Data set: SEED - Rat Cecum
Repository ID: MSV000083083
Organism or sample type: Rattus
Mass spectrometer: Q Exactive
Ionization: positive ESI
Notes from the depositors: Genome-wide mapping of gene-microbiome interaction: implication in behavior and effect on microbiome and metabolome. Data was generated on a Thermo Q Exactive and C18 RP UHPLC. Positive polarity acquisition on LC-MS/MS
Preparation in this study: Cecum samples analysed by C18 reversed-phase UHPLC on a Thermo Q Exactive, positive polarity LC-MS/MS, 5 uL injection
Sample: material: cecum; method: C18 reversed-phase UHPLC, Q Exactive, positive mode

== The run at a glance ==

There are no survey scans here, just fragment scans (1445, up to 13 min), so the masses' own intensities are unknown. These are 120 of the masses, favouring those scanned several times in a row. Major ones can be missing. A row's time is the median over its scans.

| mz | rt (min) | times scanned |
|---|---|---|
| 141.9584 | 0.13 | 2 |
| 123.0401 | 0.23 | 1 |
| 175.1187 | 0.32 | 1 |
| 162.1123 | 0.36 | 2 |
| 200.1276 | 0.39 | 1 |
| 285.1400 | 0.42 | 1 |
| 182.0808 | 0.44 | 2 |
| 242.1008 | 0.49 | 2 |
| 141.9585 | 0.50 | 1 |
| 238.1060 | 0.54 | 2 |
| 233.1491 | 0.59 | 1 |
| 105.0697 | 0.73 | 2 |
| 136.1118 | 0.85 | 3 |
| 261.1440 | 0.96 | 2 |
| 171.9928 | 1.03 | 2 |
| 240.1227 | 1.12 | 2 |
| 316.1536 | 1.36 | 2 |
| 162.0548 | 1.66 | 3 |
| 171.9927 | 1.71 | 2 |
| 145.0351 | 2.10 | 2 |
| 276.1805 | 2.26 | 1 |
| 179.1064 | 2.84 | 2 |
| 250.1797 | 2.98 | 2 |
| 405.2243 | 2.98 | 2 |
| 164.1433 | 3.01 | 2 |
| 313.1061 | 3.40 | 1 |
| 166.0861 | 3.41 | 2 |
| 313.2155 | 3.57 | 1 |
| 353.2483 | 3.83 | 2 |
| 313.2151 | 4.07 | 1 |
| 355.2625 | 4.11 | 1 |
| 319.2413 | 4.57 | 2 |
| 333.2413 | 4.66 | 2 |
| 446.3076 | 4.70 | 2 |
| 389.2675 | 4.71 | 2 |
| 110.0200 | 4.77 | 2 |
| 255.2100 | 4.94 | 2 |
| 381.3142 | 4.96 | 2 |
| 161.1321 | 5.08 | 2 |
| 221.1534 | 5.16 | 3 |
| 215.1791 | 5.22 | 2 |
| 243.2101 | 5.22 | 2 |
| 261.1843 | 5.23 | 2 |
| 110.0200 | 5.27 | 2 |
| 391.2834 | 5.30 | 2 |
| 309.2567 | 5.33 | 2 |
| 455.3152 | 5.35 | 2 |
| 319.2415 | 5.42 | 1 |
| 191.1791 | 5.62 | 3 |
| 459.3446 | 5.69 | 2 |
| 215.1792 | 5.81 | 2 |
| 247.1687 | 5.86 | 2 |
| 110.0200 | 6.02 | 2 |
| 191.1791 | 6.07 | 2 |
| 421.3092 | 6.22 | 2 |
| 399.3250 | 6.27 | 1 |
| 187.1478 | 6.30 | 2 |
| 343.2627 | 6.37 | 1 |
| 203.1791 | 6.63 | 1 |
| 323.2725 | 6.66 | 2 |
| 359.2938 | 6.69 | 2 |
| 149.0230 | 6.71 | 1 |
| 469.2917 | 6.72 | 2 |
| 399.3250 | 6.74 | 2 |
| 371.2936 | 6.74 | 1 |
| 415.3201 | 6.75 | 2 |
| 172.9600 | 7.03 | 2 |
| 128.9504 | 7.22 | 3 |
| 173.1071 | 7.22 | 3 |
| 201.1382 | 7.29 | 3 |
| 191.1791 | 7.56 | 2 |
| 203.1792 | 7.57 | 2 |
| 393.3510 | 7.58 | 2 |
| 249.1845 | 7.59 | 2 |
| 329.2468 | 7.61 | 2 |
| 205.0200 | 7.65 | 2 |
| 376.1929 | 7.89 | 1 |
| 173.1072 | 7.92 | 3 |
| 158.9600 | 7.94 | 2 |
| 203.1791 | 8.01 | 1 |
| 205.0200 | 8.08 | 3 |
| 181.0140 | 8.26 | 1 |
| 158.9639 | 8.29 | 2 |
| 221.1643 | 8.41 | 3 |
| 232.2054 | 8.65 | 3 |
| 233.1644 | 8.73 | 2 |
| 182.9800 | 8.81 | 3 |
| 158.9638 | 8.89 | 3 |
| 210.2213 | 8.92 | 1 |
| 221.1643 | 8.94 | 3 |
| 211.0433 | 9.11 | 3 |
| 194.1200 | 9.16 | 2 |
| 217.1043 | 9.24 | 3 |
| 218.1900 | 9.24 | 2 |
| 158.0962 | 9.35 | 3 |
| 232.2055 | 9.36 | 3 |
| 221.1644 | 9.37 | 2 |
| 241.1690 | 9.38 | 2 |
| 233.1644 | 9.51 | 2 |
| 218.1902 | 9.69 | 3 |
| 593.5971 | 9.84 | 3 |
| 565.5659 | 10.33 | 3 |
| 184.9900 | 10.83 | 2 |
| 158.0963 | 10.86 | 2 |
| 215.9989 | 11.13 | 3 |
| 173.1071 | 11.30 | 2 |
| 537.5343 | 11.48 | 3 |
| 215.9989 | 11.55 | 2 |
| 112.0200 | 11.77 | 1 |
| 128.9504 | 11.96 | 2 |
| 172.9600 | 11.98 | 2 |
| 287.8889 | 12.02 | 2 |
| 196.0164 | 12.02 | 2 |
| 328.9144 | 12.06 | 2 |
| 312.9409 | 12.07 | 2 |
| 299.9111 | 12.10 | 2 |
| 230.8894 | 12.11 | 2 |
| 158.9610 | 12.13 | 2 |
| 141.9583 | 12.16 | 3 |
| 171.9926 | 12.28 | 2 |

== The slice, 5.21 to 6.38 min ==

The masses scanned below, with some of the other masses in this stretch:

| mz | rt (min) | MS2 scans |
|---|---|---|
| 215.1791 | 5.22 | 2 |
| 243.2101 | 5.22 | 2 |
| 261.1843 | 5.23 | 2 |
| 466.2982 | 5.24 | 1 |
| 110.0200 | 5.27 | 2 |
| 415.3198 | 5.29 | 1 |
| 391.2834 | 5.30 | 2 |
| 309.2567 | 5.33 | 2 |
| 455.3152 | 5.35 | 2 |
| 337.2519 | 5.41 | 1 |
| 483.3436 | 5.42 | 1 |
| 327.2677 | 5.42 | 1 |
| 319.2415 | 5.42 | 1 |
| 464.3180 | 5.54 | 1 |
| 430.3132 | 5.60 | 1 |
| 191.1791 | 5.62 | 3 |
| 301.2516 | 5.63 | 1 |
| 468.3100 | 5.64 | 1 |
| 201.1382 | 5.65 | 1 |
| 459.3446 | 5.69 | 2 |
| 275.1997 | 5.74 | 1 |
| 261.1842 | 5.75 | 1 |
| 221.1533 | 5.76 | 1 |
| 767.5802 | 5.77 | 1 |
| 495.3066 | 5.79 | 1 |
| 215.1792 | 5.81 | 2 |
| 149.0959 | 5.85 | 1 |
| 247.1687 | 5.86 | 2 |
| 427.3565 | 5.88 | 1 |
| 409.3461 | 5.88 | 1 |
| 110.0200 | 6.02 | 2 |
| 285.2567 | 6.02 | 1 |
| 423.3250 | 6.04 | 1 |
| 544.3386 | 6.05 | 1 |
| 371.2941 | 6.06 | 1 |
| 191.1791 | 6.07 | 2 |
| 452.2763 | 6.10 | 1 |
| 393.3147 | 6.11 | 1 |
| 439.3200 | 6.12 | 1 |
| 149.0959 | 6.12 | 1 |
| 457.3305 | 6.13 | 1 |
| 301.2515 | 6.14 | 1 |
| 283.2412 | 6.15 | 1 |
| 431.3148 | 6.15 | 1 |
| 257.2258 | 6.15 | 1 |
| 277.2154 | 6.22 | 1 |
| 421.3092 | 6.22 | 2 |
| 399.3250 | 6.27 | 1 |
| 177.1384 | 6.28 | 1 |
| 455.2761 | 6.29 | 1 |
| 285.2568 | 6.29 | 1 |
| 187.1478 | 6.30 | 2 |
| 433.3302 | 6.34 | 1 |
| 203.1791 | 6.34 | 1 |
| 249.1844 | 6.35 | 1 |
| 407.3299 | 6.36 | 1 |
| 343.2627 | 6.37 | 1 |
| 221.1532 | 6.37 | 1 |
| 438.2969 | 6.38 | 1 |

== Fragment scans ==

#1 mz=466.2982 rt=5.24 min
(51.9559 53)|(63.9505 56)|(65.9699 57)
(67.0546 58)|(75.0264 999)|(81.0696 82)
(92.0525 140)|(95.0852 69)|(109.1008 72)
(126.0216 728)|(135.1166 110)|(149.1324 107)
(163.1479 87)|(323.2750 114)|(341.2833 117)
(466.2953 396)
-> Taurolithocholic acid, CC(CCC(=O)NCCS(=O)(=O)O)C1CCC2C3CCC4CC(O)CCC4(C)C3CCC12C or a close isomer (C26H45NO5S, [M+H-H2O]+). (p = 0.95).
Ranked candidates for C26H45NO5S [M+H-H2O]+: Taurolithocholic acid, CC(CCC(=O)NCCS(=O)(=O)O)C1CCC2C3CCC4CC(O)CCC4(C)C3CCC12C 0.39; CC(CCC(=O)NCCS(=O)(=O)O)C1CCC2C3CCC4CC(O)CCC4(C)C3CC(C)C12 0.03; not listed 0.58
Annotated peaks: m/z 466.2953 precursor; m/z 341.2833 C24H37O+ loss of C2H7NO3S; m/z 323.2750 C21H39S+ loss of C5H5NO4; m/z 163.1479 C12H19+; m/z 149.1324 C11H17+; m/z 135.1166 C10H15+; m/z 126.0216 C2H8NO3S+; m/z 109.1008 C8H13+; m/z 95.0852 C7H11+; m/z 92.0525 C3H10NS+; m/z 81.0696 C6H9+; m/z 75.0264 C3H7S+; m/z 67.0546 C5H7+

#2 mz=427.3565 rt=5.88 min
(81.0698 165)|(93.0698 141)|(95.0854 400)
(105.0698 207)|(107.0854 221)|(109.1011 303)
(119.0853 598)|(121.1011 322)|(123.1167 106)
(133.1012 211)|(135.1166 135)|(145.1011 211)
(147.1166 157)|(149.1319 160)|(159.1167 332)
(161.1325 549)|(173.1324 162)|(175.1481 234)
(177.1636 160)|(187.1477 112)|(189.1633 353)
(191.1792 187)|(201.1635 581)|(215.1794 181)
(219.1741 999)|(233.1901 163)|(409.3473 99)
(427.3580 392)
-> Ion formula C29H47O2+; adduct and structure open. (p = 1.00).
Annotated peaks: m/z 427.3580 precursor; m/z 409.3473 C29H45O+ loss of H2O; m/z 233.1901 C16H25O+ loss of C13H22O; m/z 219.1741 C15H23O+; m/z 215.1794 C16H23+; m/z 201.1635 C15H21+; m/z 191.1792 C14H23+; m/z 189.1633 C14H21+; m/z 187.1477 C14H19+; m/z 177.1636 C13H21+; m/z 175.1481 C13H19+; m/z 173.1324 C13H17+; m/z 161.1325 C12H17+; m/z 159.1167 C12H15+; m/z 149.1319 C11H17+; m/z 147.1166 C11H15+; m/z 145.1011 C11H13+; m/z 135.1166 C10H15+; m/z 133.1012 C10H13+; m/z 123.1167 C9H15+; m/z 121.1011 C9H13+; m/z 119.0853 C9H11+; m/z 109.1011 C8H13+; m/z 107.0854 C8H11+; m/z 105.0698 C8H9+; m/z 95.0854 C7H11+; m/z 93.0698 C7H9+; m/z 81.0698 C6H9+

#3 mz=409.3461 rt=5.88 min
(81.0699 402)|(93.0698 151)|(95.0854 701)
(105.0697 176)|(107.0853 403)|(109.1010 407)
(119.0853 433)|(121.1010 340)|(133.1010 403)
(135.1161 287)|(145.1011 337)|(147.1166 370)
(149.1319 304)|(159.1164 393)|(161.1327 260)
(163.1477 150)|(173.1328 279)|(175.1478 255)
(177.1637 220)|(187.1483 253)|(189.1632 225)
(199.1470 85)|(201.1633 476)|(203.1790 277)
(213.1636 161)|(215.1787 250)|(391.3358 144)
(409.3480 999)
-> Ion formula C29H45O+; adduct and structure open. (p = 1.00).
Annotated peaks: m/z 409.3480 precursor; m/z 391.3358 C29H43+ loss of H2O; m/z 215.1787 C16H23+ loss of C13H22O; m/z 213.1636 C16H21+ loss of C13H24O; m/z 203.1790 C15H23+; m/z 201.1633 C15H21+; m/z 199.1470 C15H19+; m/z 189.1632 C14H21+; m/z 187.1483 C14H19+; m/z 177.1637 C13H21+; m/z 175.1478 C13H19+; m/z 173.1328 C13H17+; m/z 163.1477 C12H19+; m/z 161.1327 C12H17+; m/z 159.1164 C12H15+; m/z 149.1319 C11H17+; m/z 147.1166 C11H15+; m/z 145.1011 C11H13+; m/z 135.1161 C10H15+; m/z 133.1010 C10H13+; m/z 121.1010 C9H13+; m/z 119.0853 C9H11+; m/z 109.1010 C8H13+; m/z 107.0853 C8H11+; m/z 105.0697 C8H9+; m/z 95.0854 C7H11+; m/z 93.0698 C7H9+; m/z 81.0699 C6H9+

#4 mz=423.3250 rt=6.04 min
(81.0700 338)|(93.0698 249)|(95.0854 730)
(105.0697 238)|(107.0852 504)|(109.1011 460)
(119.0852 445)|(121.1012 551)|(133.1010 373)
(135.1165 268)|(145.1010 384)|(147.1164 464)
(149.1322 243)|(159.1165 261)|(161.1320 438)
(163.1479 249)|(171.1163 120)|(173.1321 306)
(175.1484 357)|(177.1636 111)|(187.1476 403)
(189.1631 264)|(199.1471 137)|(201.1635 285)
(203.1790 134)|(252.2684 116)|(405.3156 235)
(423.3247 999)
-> Level 3: related to the [M+H-H2O]+ ion of Ursolic acid, CC1CCC2(C(=O)O)CCC3(C)C(=CCC4C5(C)CCC(O)C(C)(C)C5CCC43C)C2C1C, with -CH4 (-16.0313 Da). Ion formula C29H43O2+. The link is tentative.
Annotated peaks: m/z 423.3247 precursor; m/z 203.1790 C15H23+; m/z 201.1635 C15H21+; m/z 199.1471 C15H19+; m/z 189.1631 C14H21+; m/z 187.1476 C14H19+; m/z 177.1636 C13H21+; m/z 175.1484 C13H19+; m/z 173.1321 C13H17+; m/z 171.1163 C13H15+; m/z 163.1479 C12H19+; m/z 161.1320 C12H17+; m/z 159.1165 C12H15+; m/z 149.1322 C11H17+; m/z 147.1164 C11H15+; m/z 145.1010 C11H13+; m/z 135.1165 C10H15+; m/z 133.1010 C10H13+; m/z 121.1012 C9H13+; m/z 119.0852 C9H11+; m/z 109.1011 C8H13+; m/z 107.0852 C8H11+; m/z 105.0697 C8H9+; m/z 95.0854 C7H11+; m/z 93.0698 C7H9+; m/z 81.0700 C6H9+

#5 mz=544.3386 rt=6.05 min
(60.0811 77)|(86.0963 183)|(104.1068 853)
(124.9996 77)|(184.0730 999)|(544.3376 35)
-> Level 3: LPC 20:4 | C28H50NO7P | [M+H]+.
Annotated peaks: m/z 544.3376 precursor; m/z 184.0730 C5H15NO4P+; m/z 124.9996 C2H6O4P+; m/z 104.1068 C5H14NO+; m/z 86.0963 C5H12N+; m/z 60.0811 C3H10N+

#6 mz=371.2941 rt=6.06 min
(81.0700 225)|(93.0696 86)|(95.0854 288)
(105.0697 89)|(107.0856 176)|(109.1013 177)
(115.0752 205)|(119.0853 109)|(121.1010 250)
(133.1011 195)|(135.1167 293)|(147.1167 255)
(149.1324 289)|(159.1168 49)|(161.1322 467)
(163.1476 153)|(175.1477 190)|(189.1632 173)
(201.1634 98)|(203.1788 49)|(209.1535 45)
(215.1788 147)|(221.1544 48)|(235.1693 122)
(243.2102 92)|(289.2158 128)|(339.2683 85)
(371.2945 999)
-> Ion formula C25H39O2+; adduct and structure open. (p = 1.00).
Annotated peaks: m/z 371.2945 precursor; m/z 339.2683 C24H35O+ loss of CH4O; m/z 289.2158 C19H29O2+ loss of C6H10; m/z 243.2102 C18H27+ loss of C7H12O2; m/z 235.1693 C15H23O2+ loss of C10H16; m/z 215.1788 C16H23+ loss of C9H16O2; m/z 209.1535 C13H21O2+ loss of C12H18; m/z 203.1788 C15H23+ loss of C10H16O2; m/z 201.1634 C15H21+ loss of C10H18O2; m/z 189.1632 C14H21+ loss of C11H18O2; m/z 175.1477 C13H19+ loss of C12H20O2; m/z 163.1476 C12H19+; m/z 161.1322 C12H17+; m/z 159.1168 C12H15+; m/z 149.1324 C11H17+; m/z 147.1167 C11H15+; m/z 135.1167 C10H15+; m/z 133.1011 C10H13+; m/z 121.1010 C9H13+; m/z 119.0853 C9H11+; m/z 115.0752 C6H11O2+; m/z 109.1013 C8H13+; m/z 107.0856 C8H11+; m/z 105.0697 C8H9+; m/z 95.0854 C7H11+; m/z 93.0696 C7H9+; m/z 81.0700 C6H9+

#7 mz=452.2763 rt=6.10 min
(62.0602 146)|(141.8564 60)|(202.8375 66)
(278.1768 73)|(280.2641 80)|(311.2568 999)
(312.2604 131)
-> LPE 16:1, C21H42NO7P, [M+H]+; lysophosphatidylethanolamine by its class-specific fragments. The chain is known only by its carbons and double bonds.
Annotated peaks: m/z 311.2568 C19H35O3+ loss of C2H8NO4P; m/z 62.0602 C2H8NO+

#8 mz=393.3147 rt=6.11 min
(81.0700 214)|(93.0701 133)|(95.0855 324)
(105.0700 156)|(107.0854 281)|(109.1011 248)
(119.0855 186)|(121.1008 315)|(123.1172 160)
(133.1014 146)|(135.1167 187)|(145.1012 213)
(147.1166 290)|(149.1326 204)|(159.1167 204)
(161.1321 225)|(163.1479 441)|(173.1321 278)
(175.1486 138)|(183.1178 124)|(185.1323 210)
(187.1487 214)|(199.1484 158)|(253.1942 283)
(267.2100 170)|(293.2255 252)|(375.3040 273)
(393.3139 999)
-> Ion formula C28H41O+; adduct and structure open. (p = 0.90).
Annotated peaks: m/z 393.3139 precursor; m/z 375.3040 C28H39+ loss of H2O; m/z 293.2255 C22H29+ loss of C6H12O; m/z 267.2100 C20H27+ loss of C8H14O; m/z 253.1942 C19H25+ loss of C9H16O; m/z 199.1484 C15H19+ loss of C13H22O; m/z 187.1487 C14H19+; m/z 185.1323 C14H17+; m/z 175.1486 C13H19+; m/z 173.1321 C13H17+; m/z 163.1479 C12H19+; m/z 161.1321 C12H17+; m/z 159.1167 C12H15+; m/z 149.1326 C11H17+; m/z 147.1166 C11H15+; m/z 145.1012 C11H13+; m/z 135.1167 C10H15+; m/z 133.1014 C10H13+; m/z 123.1172 C9H15+; m/z 121.1008 C9H13+; m/z 119.0855 C9H11+; m/z 109.1011 C8H13+; m/z 107.0854 C8H11+; m/z 105.0700 C8H9+; m/z 95.0855 C7H11+; m/z 93.0701 C7H9+; m/z 81.0700 C6H9+

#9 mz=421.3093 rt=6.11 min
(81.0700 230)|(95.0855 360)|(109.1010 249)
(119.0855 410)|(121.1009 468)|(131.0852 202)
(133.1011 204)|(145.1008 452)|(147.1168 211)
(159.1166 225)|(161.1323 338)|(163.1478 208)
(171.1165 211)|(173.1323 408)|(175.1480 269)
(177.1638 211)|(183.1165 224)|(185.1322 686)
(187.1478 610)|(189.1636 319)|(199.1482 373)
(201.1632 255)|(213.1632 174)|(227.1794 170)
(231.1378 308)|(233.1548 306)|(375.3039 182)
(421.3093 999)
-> Ion formula C29H41O2+; adduct and structure open. (p = 0.99).
Annotated peaks: m/z 421.3093 precursor; m/z 375.3039 C28H39+ loss of CH2O2; m/z 231.1378 C15H19O2+ loss of C14H22; m/z 227.1794 C17H23+ loss of C12H18O2; m/z 213.1632 C16H21+; m/z 201.1632 C15H21+; m/z 199.1482 C15H19+; m/z 189.1636 C14H21+; m/z 187.1478 C14H19+; m/z 185.1322 C14H17+; m/z 183.1165 C14H15+; m/z 177.1638 C13H21+; m/z 175.1480 C13H19+; m/z 173.1323 C13H17+; m/z 171.1165 C13H15+; m/z 163.1478 C12H19+; m/z 161.1323 C12H17+; m/z 159.1166 C12H15+; m/z 147.1168 C11H15+; m/z 145.1008 C11H13+; m/z 133.1011 C10H13+; m/z 131.0852 C10H11+; m/z 121.1009 C9H13+; m/z 119.0855 C9H11+; m/z 109.1010 C8H13+; m/z 95.0855 C7H11+; m/z 81.0700 C6H9+

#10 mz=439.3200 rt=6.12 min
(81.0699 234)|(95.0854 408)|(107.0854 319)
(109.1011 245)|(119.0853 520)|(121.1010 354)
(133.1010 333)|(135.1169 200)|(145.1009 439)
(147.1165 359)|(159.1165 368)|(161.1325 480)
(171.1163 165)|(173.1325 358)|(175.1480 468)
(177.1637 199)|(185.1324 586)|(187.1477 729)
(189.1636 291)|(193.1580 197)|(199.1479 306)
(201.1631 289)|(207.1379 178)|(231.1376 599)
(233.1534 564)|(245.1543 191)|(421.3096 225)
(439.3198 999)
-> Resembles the [M+H]+ spectrum of 3-Hydroxy-11-ursen-28,13-olide (CC1CCC23CCC4(C)C5(C)CCC6C(C)(C)C(O)CCC6(C)C5C=CC4(OC2=O)C3C1C, m/z 455.3520); the precursor differs by -CH4. Ion C29H43O3+, neutral C29H42O3. Treat the relationship as a lead only.
Annotated peaks: m/z 439.3198 precursor; m/z 421.3096 C29H41O2+ loss of H2O; m/z 231.1376 C15H19O2+; m/z 201.1631 C15H21+; m/z 199.1479 C15H19+; m/z 189.1636 C14H21+; m/z 187.1477 C14H19+; m/z 185.1324 C14H17+; m/z 177.1637 C13H21+; m/z 175.1480 C13H19+; m/z 173.1325 C13H17+; m/z 171.1163 C13H15+; m/z 161.1325 C12H17+; m/z 159.1165 C12H15+; m/z 147.1165 C11H15+; m/z 145.1009 C11H13+; m/z 135.1169 C10H15+; m/z 133.1010 C10H13+; m/z 121.1010 C9H13+; m/z 119.0853 C9H11+; m/z 109.1011 C8H13+; m/z 107.0854 C8H11+; m/z 95.0854 C7H11+; m/z 81.0699 C6H9+

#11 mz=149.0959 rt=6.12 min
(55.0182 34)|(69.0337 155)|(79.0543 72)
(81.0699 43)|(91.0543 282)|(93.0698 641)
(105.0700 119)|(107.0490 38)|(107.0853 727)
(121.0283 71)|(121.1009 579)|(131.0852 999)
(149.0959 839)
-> Ion formula C10H13O+; adduct and structure open. (p = 1.00).
Annotated peaks: m/z 149.0959 precursor; m/z 131.0852 C10H11+ loss of H2O; m/z 121.1009 C9H13+ loss of CO; m/z 107.0853 C8H11+ loss of C2H2O; m/z 105.0700 C8H9+ loss of C2H4O; m/z 93.0698 C7H9+ loss of C3H4O; m/z 91.0543 C7H7+ loss of C3H6O; m/z 81.0699 C6H9+ loss of C4H4O; m/z 79.0543 C6H7+ loss of C4H6O; m/z 69.0337 C4H5O+ loss of C6H8

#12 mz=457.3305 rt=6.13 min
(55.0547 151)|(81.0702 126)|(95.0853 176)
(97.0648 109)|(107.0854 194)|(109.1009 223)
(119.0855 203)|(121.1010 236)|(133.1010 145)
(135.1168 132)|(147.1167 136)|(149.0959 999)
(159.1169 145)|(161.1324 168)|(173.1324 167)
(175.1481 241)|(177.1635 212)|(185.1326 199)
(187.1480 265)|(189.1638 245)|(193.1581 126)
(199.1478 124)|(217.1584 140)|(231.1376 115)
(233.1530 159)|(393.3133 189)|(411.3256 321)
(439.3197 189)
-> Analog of Betulonic acid (C=C(C)C1CCC2(C(=O)O)CCC3(C)C(CCC4C5(C)CCC(=O)C(C)(C)C5CCC43C)C12); mass difference +1.9793, +O -CH2. Likely C29H44O4, observed as [M+H]+. The scaffold is a hypothesis.
Annotated peaks: m/z 439.3197 C29H43O3+ loss of H2O; m/z 411.3256 C28H43O2+ loss of CH2O2; m/z 393.3133 C28H41O+ loss of CH2O2 + H2O; m/z 233.1530 C15H21O2+; m/z 217.1584 C15H21O+; m/z 193.1581 C13H21O+; m/z 189.1638 C14H21+; m/z 187.1480 C14H19+; m/z 185.1326 C14H17+; m/z 177.1635 C13H21+; m/z 175.1481 C13H19+; m/z 173.1324 C13H17+; m/z 161.1324 C12H17+; m/z 159.1169 C12H15+; m/z 149.0959 C10H13O+; m/z 147.1167 C11H15+; m/z 135.1168 C10H15+; m/z 133.1010 C10H13+; m/z 121.1010 C9H13+; m/z 119.0855 C9H11+; m/z 109.1009 C8H13+; m/z 107.0854 C8H11+; m/z 97.0648 C6H9O+; m/z 95.0853 C7H11+; m/z 81.0702 C6H9+

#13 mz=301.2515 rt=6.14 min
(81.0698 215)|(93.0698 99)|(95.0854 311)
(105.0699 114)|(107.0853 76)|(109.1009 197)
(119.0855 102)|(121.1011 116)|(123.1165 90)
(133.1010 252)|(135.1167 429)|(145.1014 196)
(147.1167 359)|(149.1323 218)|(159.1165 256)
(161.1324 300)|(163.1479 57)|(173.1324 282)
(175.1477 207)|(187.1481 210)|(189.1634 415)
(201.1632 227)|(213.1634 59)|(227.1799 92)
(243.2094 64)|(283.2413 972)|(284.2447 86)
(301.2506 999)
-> Ion formula C21H33O+; adduct and structure open. (p = 1.00).
Annotated peaks: m/z 301.2506 precursor; m/z 283.2413 C21H31+ loss of H2O; m/z 243.2094 C18H27+ loss of C3H6O; m/z 227.1799 C17H23+ loss of C4H10O; m/z 213.1634 C16H21+ loss of C5H12O; m/z 201.1632 C15H21+ loss of C6H12O; m/z 189.1634 C14H21+ loss of C7H12O; m/z 187.1481 C14H19+ loss of C7H14O; m/z 175.1477 C13H19+ loss of C8H14O; m/z 173.1324 C13H17+ loss of C8H16O; m/z 163.1479 C12H19+ loss of C9H14O; m/z 161.1324 C12H17+ loss of C9H16O; m/z 159.1165 C12H15+ loss of C9H18O; m/z 149.1323 C11H17+ loss of C10H16O; m/z 147.1167 C11H15+ loss of C10H18O; m/z 145.1014 C11H13+ loss of C10H20O; m/z 135.1167 C10H15+ loss of C11H18O; m/z 133.1010 C10H13+ loss of C11H20O; m/z 123.1165 C9H15+ loss of C12H18O; m/z 121.1011 C9H13+ loss of C12H20O; m/z 119.0855 C9H11+ loss of C12H22O; m/z 109.1009 C8H13+ loss of C13H20O; m/z 107.0853 C8H11+ loss of C13H22O; m/z 105.0699 C8H9+ loss of C13H24O; m/z 95.0854 C7H11+; m/z 93.0698 C7H9+; m/z 81.0698 C6H9+

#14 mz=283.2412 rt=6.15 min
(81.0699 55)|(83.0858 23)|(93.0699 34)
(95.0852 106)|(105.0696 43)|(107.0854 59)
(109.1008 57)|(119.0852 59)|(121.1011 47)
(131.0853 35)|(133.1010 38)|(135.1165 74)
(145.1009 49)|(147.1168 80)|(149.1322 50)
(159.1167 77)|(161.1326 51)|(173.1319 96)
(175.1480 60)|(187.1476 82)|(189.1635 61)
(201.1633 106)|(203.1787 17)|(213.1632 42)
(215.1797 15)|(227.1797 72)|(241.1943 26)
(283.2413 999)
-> Ion formula C21H31+; adduct and structure open. (p = 0.95).
Ranked candidates for C21H34O2 [M+H-2H2O]+: C=CC1CCC2C3C(O)CC4CC(O)CCC4(C)C3CCC12C 0.16; C=CC1CCC2C3CCC4CC(O)CCC4(C)C3CC(O)C12C 0.09; not listed 0.75
Annotated peaks: m/z 283.2413 precursor; m/z 241.1943 C18H25+ loss of C3H6; m/z 227.1797 C17H23+ loss of C4H8; m/z 215.1797 C16H23+ loss of C5H8; m/z 213.1632 C16H21+ loss of C5H10; m/z 203.1787 C15H23+ loss of C6H8; m/z 201.1633 C15H21+ loss of C6H10; m/z 189.1635 C14H21+ loss of C7H10; m/z 187.1476 C14H19+ loss of C7H12; m/z 175.1480 C13H19+ loss of C8H12; m/z 173.1319 C13H17+ loss of C8H14; m/z 161.1326 C12H17+ loss of C9H14; m/z 159.1167 C12H15+ loss of C9H16; m/z 149.1322 C11H17+ loss of C10H14; m/z 147.1168 C11H15+ loss of C10H16; m/z 145.1009 C11H13+ loss of C10H18; m/z 135.1165 C10H15+ loss of C11H16; m/z 133.1010 C10H13+ loss of C11H18; m/z 131.0853 C10H11+ loss of C11H20; m/z 121.1011 C9H13+ loss of C12H18; m/z 119.0852 C9H11+ loss of C12H20; m/z 109.1008 C8H13+ loss of C13H18; m/z 107.0854 C8H11+ loss of C13H20; m/z 105.0696 C8H9+ loss of C13H22; m/z 95.0852 C7H11+ loss of C14H20; m/z 93.0699 C7H9+ loss of C14H22; m/z 83.0858 C6H11+; m/z 81.0699 C6H9+

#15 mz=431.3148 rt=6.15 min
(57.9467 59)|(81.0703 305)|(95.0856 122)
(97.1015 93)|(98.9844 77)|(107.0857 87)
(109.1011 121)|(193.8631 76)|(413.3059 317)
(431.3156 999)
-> Ion formula C27H43O4+; adduct and structure open. (p = 0.97).
Ranked candidates for C27H42O4 [M+H]+: 3beta-hydroxycholest-5-en-7-one-26-oate, CC(CCCC(C)C1CCC2C3C(=O)C=C4CC(O)CCC4(C)C3CCC12C)C(=O)O 0.35; Hecogenin, CC1CCC2(OC1)OC1CC3C4CCC5CC(O)CCC5(C)C4CC(=O)C3(C)C1C2C 0.06; CC1COC(C(C)C2CCC3C4CCC5C(=O)C(O)CCC5(C)C4CCC23C)C(=O)C1 0.05; CCCCCCCCCCCC1=C(O)C(=O)C2=C(OC(C)(C)C3CCC(C)CC23)C1=O 0.04; Homaxisterol C1, CC(C)CC=CC(C)C1CCC2C3=CC(=O)C4(O)CC(O)CCC4(C)C3(O)CCC21C 0.04; not listed 0.46
Annotated peaks: m/z 431.3156 precursor; m/z 413.3059 C27H41O3+ loss of H2O; m/z 109.1011 C8H13+; m/z 107.0857 C8H11+; m/z 97.1015 C7H13+; m/z 95.0856 C7H11+; m/z 81.0703 C6H9+

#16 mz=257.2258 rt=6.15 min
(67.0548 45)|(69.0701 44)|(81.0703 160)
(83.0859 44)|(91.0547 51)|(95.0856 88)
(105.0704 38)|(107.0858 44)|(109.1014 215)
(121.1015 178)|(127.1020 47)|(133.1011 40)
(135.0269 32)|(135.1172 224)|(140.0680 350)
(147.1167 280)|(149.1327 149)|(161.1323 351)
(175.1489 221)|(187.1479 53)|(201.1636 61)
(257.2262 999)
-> Ion formula C19H29+; adduct and structure open. (p = 1.00).
Ranked candidates: Androstane-3,17-diol, CC12CCC3C(CCC4CC(O)CCC43C)C1CCC2O as [M+H-2H2O]+ 0.08; CC12CCCC1C1CC=C3CC(O)CCC3(C)C1CC2 as [M+H-H2O]+ 0.08; CC12CCCC=C1CCC1C2CCC2(C)C(O)CCC12 as [M+H-H2O]+ 0.08; not listed 0.76
Annotated peaks: m/z 257.2262 precursor; m/z 201.1636 C15H21+ loss of C4H8; m/z 187.1479 C14H19+ loss of C5H10; m/z 161.1323 C12H17+ loss of C7H12; m/z 149.1327 C11H17+ loss of C8H12; m/z 147.1167 C11H15+ loss of C8H14; m/z 135.1172 C10H15+ loss of C9H14; m/z 133.1011 C10H13+ loss of C9H16; m/z 121.1015 C9H13+ loss of C10H16; m/z 109.1014 C8H13+ loss of C11H16; m/z 107.0858 C8H11+ loss of C11H18; m/z 105.0704 C8H9+ loss of C11H20; m/z 95.0856 C7H11+ loss of C12H18; m/z 91.0547 C7H7+ loss of C12H22; m/z 83.0859 C6H11+ loss of C13H18; m/z 81.0703 C6H9+ loss of C13H20; m/z 69.0701 C5H9+ loss of C14H20; m/z 67.0548 C5H7+ loss of C14H22

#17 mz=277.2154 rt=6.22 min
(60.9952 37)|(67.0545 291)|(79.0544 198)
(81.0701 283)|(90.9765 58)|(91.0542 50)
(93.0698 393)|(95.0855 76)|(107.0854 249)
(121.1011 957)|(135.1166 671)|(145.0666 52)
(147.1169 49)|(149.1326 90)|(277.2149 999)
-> Ion formula C18H29O2+; adduct and structure open. (p = 1.00).
Annotated peaks: m/z 277.2149 precursor; m/z 149.1326 C11H17+ loss of C7H12O2; m/z 147.1169 C11H15+ loss of C7H14O2; m/z 135.1166 C10H15+ loss of C8H14O2; m/z 121.1011 C9H13+ loss of C9H16O2; m/z 107.0854 C8H11+ loss of C10H18O2; m/z 95.0855 C7H11+ loss of C11H18O2; m/z 93.0698 C7H9+ loss of C11H20O2; m/z 91.0542 C7H7+ loss of C11H22O2; m/z 81.0701 C6H9+ loss of C12H20O2; m/z 79.0544 C6H7+ loss of C12H22O2; m/z 67.0545 C5H7+

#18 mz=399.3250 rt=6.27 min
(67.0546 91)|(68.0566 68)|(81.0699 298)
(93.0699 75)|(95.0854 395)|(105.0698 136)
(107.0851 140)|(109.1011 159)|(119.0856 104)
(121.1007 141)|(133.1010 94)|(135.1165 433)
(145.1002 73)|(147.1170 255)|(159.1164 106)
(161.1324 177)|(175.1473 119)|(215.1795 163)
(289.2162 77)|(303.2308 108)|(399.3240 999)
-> Ion formula C27H43O2+; adduct and structure open. (p = 1.00).
Annotated peaks: m/z 399.3240 precursor; m/z 303.2308 C20H31O2+ loss of C7H12; m/z 289.2162 C19H29O2+ loss of C8H14; m/z 215.1795 C16H23+ loss of C11H20O2; m/z 175.1473 C13H19+; m/z 161.1324 C12H17+; m/z 159.1164 C12H15+; m/z 147.1170 C11H15+; m/z 145.1002 C11H13+; m/z 135.1165 C10H15+; m/z 133.1010 C10H13+; m/z 121.1007 C9H13+; m/z 119.0856 C9H11+; m/z 109.1011 C8H13+; m/z 107.0851 C8H11+; m/z 105.0698 C8H9+; m/z 95.0854 C7H11+; m/z 93.0699 C7H9+; m/z 81.0699 C6H9+; m/z 67.0546 C5H7+

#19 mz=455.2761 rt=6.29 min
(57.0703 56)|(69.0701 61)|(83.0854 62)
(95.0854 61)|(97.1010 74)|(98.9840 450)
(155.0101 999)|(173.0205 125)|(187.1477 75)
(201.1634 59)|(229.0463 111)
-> Ion formula C21H44O8P+; adduct and structure open. (p = 0.98). Likely class: Glycerophospholipids.
Annotated peaks: m/z 229.0463 C6H14O7P+; m/z 201.1634 C15H21+; m/z 187.1477 C14H19+; m/z 173.0205 C3H10O6P+; m/z 155.0101 C3H8O5P+; m/z 98.9840 H4O4P+; m/z 97.1010 C7H13+; m/z 95.0854 C7H11+; m/z 83.0854 C6H11+; m/z 69.0701 C5H9+; m/z 57.0703 C4H9+

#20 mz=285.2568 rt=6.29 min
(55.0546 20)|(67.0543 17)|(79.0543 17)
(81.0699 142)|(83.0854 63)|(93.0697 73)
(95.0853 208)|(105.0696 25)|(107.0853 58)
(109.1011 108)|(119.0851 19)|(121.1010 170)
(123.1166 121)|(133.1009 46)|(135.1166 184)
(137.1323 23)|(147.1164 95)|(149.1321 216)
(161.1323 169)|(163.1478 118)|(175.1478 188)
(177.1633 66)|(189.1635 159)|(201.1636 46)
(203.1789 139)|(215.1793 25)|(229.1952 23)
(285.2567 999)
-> Ion formula C21H33+; adduct and structure open. (p = 1.00). Likely class: Steroids and steroid derivatives.
Ranked candidates: pregnanediol, CC(O)C1CCC2C3CCC4CC(O)CCC4(C)C3CCC12C as [M+H-2H2O]+ 0.46; 5alpha-pregnene-3beta-ol, C=CC1CCC2C3CCC4CC(O)CCC4(C)C3CCC12C as [M+H-H2O]+ 0.04; not listed 0.50
Annotated peaks: m/z 285.2567 precursor; m/z 229.1952 C17H25+ loss of C4H8; m/z 215.1793 C16H23+ loss of C5H10; m/z 203.1789 C15H23+ loss of C6H10; m/z 201.1636 C15H21+ loss of C6H12; m/z 189.1635 C14H21+ loss of C7H12; m/z 177.1633 C13H21+ loss of C8H12; m/z 175.1478 C13H19+ loss of C8H14; m/z 163.1478 C12H19+ loss of C9H14; m/z 161.1323 C12H17+ loss of C9H16; m/z 149.1321 C11H17+ loss of C10H16; m/z 147.1164 C11H15+ loss of C10H18; m/z 137.1323 C10H17+ loss of C11H16; m/z 135.1166 C10H15+ loss of C11H18; m/z 133.1009 C10H13+ loss of C11H20; m/z 123.1166 C9H15+ loss of C12H18; m/z 121.1010 C9H13+ loss of C12H20; m/z 119.0851 C9H11+ loss of C12H22; m/z 109.1011 C8H13+ loss of C13H20; m/z 107.0853 C8H11+ loss of C13H22; m/z 105.0696 C8H9+ loss of C13H24; m/z 95.0853 C7H11+ loss of C14H22; m/z 93.0697 C7H9+ loss of C14H24; m/z 83.0854 C6H11+; m/z 81.0699 C6H9+; m/z 79.0543 C6H7+; m/z 67.0543 C5H7+; m/z 55.0546 C4H7+

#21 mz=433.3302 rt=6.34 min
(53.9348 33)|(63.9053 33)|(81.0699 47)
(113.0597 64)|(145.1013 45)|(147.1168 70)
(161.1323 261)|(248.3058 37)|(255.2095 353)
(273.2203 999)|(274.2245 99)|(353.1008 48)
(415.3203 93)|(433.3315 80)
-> Ion formula C27H45O4+; adduct and structure open. (p = 1.00).
Annotated peaks: m/z 433.3315 precursor; m/z 415.3203 C27H43O3+ loss of H2O; m/z 273.2203 C19H29O+ loss of C8H16O3; m/z 255.2095 C19H27+ loss of C8H18O4; m/z 161.1323 C12H17+; m/z 147.1168 C11H15+; m/z 145.1013 C11H13+; m/z 113.0597 C6H9O2+; m/z 81.0699 C6H9+

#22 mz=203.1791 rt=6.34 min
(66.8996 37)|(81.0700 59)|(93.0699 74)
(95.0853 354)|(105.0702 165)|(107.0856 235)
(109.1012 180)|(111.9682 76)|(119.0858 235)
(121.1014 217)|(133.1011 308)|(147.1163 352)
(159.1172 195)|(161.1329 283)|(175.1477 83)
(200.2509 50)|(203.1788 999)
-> Ion formula C15H23+; adduct and structure open. (p = 1.00).
Annotated peaks: m/z 203.1788 precursor; m/z 175.1477 C13H19+ loss of C2H4; m/z 161.1329 C12H17+ loss of C3H6; m/z 159.1172 C12H15+ loss of C3H8; m/z 147.1163 C11H15+ loss of C4H8; m/z 133.1011 C10H13+ loss of C5H10; m/z 121.1014 C9H13+ loss of C6H10; m/z 119.0858 C9H11+ loss of C6H12; m/z 109.1012 C8H13+ loss of C7H10; m/z 107.0856 C8H11+ loss of C7H12; m/z 105.0702 C8H9+ loss of C7H14; m/z 95.0853 C7H11+ loss of C8H12; m/z 93.0699 C7H9+ loss of C8H14; m/z 81.0700 C6H9+ loss of C9H14

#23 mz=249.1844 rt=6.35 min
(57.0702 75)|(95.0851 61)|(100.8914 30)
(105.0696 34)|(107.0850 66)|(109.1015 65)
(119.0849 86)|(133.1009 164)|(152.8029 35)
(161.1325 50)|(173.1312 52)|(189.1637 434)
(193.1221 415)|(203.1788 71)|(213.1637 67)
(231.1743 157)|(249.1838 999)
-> Ion formula C16H25O2+; adduct and structure open. (p = 1.00).
Annotated peaks: m/z 249.1838 precursor; m/z 231.1743 C16H23O+ loss of H2O; m/z 213.1637 C16H21+ loss of 2 H2O; m/z 203.1788 C15H23+ loss of CH2O2; m/z 193.1221 C12H17O2+ loss of C4H8; m/z 189.1637 C14H21+ loss of C2H4O2; m/z 173.1312 C13H17+ loss of C3H8O2; m/z 161.1325 C12H17+ loss of C4H8O2; m/z 133.1009 C10H13+ loss of C6H12O2; m/z 119.0849 C9H11+ loss of C7H14O2; m/z 109.1015 C8H13+ loss of C8H12O2; m/z 107.0850 C8H11+ loss of C8H14O2; m/z 105.0696 C8H9+ loss of C8H16O2; m/z 95.0851 C7H11+ loss of C9H14O2; m/z 57.0702 C4H9+ loss of C12H16O2

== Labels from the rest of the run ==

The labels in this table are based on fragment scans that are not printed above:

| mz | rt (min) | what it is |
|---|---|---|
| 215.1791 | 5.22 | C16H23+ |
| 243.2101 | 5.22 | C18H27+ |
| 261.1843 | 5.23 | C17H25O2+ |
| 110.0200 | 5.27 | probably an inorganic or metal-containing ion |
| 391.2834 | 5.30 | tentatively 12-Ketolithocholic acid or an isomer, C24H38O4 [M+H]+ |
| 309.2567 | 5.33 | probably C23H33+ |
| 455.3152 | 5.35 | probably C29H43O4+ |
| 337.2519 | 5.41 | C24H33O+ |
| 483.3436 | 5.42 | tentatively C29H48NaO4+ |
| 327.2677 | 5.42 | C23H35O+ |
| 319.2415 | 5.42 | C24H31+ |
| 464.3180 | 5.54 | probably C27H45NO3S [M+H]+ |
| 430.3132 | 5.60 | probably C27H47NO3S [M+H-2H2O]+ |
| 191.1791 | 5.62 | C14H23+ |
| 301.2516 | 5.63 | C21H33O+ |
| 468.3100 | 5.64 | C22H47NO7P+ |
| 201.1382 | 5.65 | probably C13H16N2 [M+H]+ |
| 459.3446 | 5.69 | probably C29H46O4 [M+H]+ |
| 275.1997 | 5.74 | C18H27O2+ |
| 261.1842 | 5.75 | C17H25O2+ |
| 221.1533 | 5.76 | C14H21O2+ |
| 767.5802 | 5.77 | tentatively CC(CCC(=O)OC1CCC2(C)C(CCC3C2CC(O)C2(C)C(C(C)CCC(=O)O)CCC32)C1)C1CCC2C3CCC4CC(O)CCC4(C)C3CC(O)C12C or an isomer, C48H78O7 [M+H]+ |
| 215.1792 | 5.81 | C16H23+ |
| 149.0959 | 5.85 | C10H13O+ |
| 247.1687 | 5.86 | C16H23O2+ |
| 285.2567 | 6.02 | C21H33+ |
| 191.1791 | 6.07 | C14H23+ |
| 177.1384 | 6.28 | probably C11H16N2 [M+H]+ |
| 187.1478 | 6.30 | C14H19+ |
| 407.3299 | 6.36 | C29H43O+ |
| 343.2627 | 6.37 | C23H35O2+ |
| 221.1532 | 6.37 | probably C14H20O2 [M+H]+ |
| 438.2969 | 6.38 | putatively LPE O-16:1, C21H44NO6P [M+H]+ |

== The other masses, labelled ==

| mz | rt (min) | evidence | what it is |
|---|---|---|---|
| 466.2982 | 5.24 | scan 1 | Taurolithocholic acid or an isomer, C26H45NO5S [M+H-H2O]+ |
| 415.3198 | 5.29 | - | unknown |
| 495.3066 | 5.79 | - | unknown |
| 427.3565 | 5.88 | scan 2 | C29H47O2+ |
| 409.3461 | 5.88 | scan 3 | C29H45O+ |
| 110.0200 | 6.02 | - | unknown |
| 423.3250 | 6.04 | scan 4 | C29H43O2+ |
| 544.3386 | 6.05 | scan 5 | LPC 20:4, C28H50NO7P [M+H]+ |
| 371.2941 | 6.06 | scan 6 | C25H39O2+ |
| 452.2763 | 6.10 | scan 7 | LPE 16:1, C21H42NO7P [M+H]+ |
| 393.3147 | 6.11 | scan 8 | C28H41O+ |
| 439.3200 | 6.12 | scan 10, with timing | probably [M+H-H2O]+ of the molecule that gives 457.3305 (C29H44O4) |
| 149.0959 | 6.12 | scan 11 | C10H13O+ |
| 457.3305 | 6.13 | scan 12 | probably C29H44O4 [M+H]+ |
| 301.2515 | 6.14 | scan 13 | C21H33O+ |
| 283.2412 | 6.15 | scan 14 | C21H31+ |
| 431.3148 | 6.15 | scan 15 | C27H43O4+ |
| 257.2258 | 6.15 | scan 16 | C19H29+ |
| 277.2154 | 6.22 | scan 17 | C18H29O2+ |
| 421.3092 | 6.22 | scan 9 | C29H41O2+ |
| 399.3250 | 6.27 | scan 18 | C27H43O2+ |
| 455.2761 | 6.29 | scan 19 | C21H44O8P+ |
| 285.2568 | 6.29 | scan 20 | C21H33+ |
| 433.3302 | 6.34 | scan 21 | C27H45O4+ |
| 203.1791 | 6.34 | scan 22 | C15H23+ |
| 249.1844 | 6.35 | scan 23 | C16H25O2+ |

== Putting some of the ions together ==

- At 6.13 min, 2 masses probably come from one molecule, C29H44O4: 457.3305 [M+H]+ and 439.3200 [M+H-H2O]+.